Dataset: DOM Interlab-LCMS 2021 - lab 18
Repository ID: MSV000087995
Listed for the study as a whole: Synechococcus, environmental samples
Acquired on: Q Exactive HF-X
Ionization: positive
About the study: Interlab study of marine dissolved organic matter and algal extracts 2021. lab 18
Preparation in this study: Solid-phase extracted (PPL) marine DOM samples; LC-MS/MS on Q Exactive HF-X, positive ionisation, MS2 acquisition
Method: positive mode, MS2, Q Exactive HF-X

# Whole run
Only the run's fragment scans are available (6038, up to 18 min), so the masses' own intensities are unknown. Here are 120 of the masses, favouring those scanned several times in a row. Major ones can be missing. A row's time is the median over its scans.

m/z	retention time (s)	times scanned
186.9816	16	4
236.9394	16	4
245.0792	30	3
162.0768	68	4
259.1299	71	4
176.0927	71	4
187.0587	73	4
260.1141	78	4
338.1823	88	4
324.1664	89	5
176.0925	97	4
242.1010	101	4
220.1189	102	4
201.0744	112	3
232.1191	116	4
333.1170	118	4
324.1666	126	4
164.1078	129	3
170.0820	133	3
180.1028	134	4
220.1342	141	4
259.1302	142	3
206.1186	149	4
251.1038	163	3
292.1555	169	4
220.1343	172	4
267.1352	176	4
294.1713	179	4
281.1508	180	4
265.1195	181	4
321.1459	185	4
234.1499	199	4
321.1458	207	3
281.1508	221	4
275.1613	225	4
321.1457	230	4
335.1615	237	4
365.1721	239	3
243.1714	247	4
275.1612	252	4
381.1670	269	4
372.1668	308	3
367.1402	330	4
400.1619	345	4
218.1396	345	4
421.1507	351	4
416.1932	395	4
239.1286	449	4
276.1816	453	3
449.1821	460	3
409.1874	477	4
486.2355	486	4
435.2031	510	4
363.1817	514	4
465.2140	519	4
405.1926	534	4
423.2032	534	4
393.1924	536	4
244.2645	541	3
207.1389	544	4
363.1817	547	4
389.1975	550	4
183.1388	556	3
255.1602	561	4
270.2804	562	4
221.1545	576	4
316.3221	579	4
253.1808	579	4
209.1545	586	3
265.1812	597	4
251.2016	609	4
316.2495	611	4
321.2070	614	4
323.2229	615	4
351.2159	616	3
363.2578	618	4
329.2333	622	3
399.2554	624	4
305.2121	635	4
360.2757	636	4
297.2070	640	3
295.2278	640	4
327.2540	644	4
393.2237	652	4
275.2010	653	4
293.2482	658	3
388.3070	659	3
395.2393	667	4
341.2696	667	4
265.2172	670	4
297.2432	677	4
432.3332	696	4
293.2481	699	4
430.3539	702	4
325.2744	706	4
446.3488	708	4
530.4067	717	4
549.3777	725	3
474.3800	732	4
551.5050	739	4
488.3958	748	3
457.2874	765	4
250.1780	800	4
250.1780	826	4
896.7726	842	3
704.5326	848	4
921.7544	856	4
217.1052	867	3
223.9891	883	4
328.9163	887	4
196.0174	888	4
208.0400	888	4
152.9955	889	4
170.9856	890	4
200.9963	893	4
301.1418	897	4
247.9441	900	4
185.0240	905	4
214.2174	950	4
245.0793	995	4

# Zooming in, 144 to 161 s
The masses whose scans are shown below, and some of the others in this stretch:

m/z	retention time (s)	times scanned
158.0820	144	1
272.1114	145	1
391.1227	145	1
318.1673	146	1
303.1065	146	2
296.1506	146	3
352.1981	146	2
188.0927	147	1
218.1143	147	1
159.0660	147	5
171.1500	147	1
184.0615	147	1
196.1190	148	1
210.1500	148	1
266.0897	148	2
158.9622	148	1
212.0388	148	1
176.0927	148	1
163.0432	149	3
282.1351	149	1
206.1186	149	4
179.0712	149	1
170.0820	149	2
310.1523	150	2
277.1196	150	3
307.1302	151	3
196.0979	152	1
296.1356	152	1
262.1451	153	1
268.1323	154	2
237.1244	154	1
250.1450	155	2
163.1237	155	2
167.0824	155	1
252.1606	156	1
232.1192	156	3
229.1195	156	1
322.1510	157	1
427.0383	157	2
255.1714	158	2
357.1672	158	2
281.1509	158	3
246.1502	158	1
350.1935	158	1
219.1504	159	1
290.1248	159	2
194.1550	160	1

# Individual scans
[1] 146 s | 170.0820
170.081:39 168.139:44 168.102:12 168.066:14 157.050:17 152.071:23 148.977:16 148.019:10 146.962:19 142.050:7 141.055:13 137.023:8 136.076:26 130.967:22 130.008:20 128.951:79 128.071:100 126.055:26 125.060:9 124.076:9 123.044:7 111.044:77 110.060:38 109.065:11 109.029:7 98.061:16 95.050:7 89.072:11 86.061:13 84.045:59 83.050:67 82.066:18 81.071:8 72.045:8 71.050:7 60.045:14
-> Composition C8H12NO3+; not identified further.

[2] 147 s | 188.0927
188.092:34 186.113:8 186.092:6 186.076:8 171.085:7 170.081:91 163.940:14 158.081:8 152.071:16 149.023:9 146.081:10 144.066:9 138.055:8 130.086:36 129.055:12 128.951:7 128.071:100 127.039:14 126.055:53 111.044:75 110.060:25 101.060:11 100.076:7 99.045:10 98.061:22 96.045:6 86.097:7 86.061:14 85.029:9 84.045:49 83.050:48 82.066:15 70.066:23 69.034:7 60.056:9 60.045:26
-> Composition C8H14NO4+; not identified further.

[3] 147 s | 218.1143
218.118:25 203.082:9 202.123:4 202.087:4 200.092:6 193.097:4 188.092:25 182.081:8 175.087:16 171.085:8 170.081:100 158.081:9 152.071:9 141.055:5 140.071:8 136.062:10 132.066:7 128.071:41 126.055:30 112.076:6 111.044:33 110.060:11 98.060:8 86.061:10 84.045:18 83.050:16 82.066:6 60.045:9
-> By mass alone: 98.060 C5H8NO+, 86.061 C4H8NO+, 84.045 C4H6NO+, 83.050 C5H7O+, 60.045 C2H6NO+. Candidate ion formulas, none certain: C8H16N3O4+, score 0.29.

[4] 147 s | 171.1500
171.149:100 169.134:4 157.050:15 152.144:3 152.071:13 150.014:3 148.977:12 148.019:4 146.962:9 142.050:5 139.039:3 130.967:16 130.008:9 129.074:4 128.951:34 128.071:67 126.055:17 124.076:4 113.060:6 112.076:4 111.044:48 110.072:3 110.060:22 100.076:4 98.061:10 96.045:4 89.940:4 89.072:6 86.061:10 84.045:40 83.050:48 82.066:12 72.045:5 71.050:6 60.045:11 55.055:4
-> Best ion formula, uncertain: C9H19N2O+.

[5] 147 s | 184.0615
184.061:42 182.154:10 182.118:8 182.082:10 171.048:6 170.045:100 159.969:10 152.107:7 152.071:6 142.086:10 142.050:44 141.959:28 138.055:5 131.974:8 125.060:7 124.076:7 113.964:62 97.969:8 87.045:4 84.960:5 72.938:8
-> Neutral losses: C2H2O to 142.050. Ion C8H10NO4+, likely [M+H]+ of C8H9NO4; structure open.

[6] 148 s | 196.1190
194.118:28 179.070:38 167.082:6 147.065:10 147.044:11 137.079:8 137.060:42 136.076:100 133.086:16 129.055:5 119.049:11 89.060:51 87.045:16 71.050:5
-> Assigned ions: 133.086 C6H13O3+, 89.060 C4H9O2+. Ion C7H18NO5+, likely [M+NH4]+ of C7H14O5; structure open. Some main peaks are unassigned, so the spectrum may be mixed.

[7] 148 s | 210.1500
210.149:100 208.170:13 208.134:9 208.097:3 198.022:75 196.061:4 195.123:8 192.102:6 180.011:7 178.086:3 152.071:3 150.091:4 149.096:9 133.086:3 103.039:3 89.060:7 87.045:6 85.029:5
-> Best ion formula, uncertain: C12H20NO2+.

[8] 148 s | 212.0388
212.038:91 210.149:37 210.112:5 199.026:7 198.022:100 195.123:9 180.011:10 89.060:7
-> Neutral losses: CH4O to 180.011. Fragments: 198.022 C8H8NO3S+, 180.011 C8H6NO2S+. Best ion formula, uncertain: C9H10NO3S+.

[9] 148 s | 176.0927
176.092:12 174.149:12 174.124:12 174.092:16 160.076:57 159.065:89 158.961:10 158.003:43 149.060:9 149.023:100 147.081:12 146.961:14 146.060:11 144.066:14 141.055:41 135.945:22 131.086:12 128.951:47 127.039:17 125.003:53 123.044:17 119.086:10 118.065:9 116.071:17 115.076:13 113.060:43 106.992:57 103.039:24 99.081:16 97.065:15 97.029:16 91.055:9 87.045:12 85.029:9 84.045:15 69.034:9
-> Neutral losses: NH3 to 159.065, CH4O to 144.066, H2O + NH3 to 141.055, C2H4O2 to 116.071. Assigned product ions: 159.065 C7H11O4+, 141.055 C7H9O3+, 113.060 C6H9O2+. Best ion formula, uncertain: C7H14NO4+.

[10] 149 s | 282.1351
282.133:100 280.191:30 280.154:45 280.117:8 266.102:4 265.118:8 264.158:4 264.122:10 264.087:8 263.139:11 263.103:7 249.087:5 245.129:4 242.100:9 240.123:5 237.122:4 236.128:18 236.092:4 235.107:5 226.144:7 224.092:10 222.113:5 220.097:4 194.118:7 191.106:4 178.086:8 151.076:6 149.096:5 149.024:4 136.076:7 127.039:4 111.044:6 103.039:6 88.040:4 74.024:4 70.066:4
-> Neutral losses: C2H2O to 240.123, CH2O2 to 236.128, C2H4O2 to 222.113, C6H10O4 to 136.076. Ion C14H20NO5+, likely [M+H]+ of C14H19NO5; structure open.

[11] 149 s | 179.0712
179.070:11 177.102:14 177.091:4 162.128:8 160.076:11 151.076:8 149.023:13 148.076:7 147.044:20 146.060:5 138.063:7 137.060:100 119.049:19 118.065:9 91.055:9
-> Neutral losses: CH4O to 147.044, C2H2O to 137.060, C2H4O2 to 119.049. Ion C10H11O3+, likely [M+H]+ of C10H10O3; structure open.

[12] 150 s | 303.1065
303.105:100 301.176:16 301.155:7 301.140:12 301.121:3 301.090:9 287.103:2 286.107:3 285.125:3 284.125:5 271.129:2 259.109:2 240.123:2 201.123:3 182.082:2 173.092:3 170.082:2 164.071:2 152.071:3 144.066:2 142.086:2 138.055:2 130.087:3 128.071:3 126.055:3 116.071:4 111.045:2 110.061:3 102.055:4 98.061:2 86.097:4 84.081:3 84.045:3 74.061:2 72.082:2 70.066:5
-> By mass alone: 173.092 C7H13N2O3+, 116.071 C5H10NO2+, 102.055 C4H8NO2+, 86.097 C5H12N+, 70.066 C4H8N+.

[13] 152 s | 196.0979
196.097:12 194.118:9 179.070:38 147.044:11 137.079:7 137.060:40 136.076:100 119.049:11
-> Tyrosine methyl ester, C10H13NO3, [M+H]+, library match (level 2). SMILES COC(=O)C(N)Cc1ccc(O)cc1. (Organic acids and derivatives / Carboxylic acids and derivatives)

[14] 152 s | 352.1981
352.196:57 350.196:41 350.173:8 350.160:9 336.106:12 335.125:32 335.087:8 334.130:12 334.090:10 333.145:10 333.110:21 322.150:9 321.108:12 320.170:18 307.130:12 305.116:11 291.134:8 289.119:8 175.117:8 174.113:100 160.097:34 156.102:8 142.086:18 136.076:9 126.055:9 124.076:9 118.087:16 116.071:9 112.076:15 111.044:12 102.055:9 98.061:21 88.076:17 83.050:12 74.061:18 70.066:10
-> Neutral losses: CH4O to 320.170. By mass alone: 118.087 C5H12NO2+, 112.076 C6H10NO+, 98.061 C5H8NO+, 88.076 C4H10NO+, 74.061 C3H8NO+.

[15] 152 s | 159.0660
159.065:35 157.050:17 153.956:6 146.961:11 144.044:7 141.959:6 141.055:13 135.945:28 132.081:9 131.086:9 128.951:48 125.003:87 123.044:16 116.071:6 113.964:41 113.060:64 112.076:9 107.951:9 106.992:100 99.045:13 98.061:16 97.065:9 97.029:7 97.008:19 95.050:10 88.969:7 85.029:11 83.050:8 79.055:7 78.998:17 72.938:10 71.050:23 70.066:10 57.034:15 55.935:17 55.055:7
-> Neutral losses: H2O to 141.055, 2 H2O to 123.044, CH2O2 to 113.060, C2H4O2 to 99.045. By mass alone: 99.045 C5H7O2+, 98.061 C5H8NO+, 85.029 C4H5O2+, 71.050 C4H7O+, 57.034 C3H5O+.

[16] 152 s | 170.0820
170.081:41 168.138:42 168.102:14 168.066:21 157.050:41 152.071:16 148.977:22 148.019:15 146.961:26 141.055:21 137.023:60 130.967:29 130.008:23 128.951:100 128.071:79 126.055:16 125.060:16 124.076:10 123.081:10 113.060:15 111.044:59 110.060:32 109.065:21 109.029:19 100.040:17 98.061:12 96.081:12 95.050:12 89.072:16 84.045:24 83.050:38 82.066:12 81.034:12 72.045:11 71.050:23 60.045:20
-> Neutral losses: H2O to 152.071, C2H2O to 128.071, CH3NO to 125.060, C2H4O2 to 110.060. Fragments: 128.071 C6H10NO2+, 111.044 C6H7O2+, 83.050 C5H7O+. Composition C8H12NO3+; not identified further.

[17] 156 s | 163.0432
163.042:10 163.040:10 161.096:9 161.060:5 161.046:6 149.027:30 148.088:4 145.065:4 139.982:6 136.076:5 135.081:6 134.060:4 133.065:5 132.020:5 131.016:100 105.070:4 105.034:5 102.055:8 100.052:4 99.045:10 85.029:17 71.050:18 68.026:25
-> Neutral losses: CH4O to 131.016. Ion C6H11O3S+, likely [M+H]+ of C6H10O3S; structure open.

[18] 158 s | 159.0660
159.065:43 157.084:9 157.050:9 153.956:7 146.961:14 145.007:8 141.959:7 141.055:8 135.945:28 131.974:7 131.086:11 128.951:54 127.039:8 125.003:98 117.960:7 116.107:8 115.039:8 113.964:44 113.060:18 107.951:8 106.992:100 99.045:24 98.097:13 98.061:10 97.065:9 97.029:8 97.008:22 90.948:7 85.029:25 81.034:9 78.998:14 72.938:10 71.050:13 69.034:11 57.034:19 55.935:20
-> Neutral losses: CH2O2 to 113.060, C2H4O2 to 99.045. Best ion formula, uncertain: C7H11O4+. A better scan would help confirm this. Some main peaks are unassigned, so the spectrum may be mixed.

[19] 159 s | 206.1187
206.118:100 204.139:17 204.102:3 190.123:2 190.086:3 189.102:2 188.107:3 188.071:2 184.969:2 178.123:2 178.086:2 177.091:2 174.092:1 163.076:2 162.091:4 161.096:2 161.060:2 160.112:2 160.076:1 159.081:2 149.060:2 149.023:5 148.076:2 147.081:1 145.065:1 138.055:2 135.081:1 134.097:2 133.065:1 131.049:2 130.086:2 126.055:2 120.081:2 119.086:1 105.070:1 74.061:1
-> Neutral losses: H2O to 188.107, C2H4 to 178.086, CH3NO to 161.096, CH2O2 to 160.112. Best ion formula, uncertain: C12H16NO2+.

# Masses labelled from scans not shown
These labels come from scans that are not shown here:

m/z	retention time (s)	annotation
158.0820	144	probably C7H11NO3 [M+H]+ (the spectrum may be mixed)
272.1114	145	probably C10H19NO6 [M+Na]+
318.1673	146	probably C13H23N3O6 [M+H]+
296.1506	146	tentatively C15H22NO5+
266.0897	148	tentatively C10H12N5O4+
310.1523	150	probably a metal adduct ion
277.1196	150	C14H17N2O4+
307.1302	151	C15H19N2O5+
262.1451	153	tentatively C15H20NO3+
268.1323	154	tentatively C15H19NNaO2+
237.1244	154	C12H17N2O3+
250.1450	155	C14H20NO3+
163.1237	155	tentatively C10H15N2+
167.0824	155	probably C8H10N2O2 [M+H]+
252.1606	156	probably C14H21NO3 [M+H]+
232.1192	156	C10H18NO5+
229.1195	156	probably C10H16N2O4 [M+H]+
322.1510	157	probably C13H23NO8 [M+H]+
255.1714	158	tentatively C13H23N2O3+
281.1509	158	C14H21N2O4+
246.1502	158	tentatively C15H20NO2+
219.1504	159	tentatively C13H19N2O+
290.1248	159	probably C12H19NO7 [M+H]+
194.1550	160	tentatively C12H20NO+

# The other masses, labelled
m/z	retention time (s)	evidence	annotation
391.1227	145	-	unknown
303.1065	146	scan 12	unknown
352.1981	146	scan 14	unknown
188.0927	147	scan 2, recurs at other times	C8H14NO4+ (perhaps background, or a peak's tail)
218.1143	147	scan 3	unknown
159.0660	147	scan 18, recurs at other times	tentatively C7H11O4+ (the spectrum may be mixed) (perhaps background, or a peak's tail)
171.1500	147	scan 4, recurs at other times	tentatively C9H19N2O+ (perhaps background, or a peak's tail)
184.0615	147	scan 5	probably C8H9NO4 [M+H]+
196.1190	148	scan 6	probably C7H14O5 [M+NH4]+ (the spectrum may be mixed)
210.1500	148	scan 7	tentatively C12H20NO2+
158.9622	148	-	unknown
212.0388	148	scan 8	tentatively C9H10NO3S+
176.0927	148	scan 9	tentatively C7H14NO4+
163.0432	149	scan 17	probably C6H10O3S [M+H]+
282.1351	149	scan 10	probably C14H19NO5 [M+H]+
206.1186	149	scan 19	tentatively C12H16NO2+
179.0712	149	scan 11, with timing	probably [M+H-NH3]+ of the molecule that gives 196.0979 (putatively Tyrosine methyl ester)
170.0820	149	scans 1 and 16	C8H12NO3+
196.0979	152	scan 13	putatively Tyrosine methyl ester, C10H13NO3 [M+H]+
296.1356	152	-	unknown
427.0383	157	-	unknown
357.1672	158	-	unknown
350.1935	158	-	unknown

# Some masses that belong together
- At 152 s, 2 masses probably come from one molecule, putatively Tyrosine methyl ester (C10H13NO3): 196.0979 [M+H]+ and 179.0712 [M+H-NH3]+.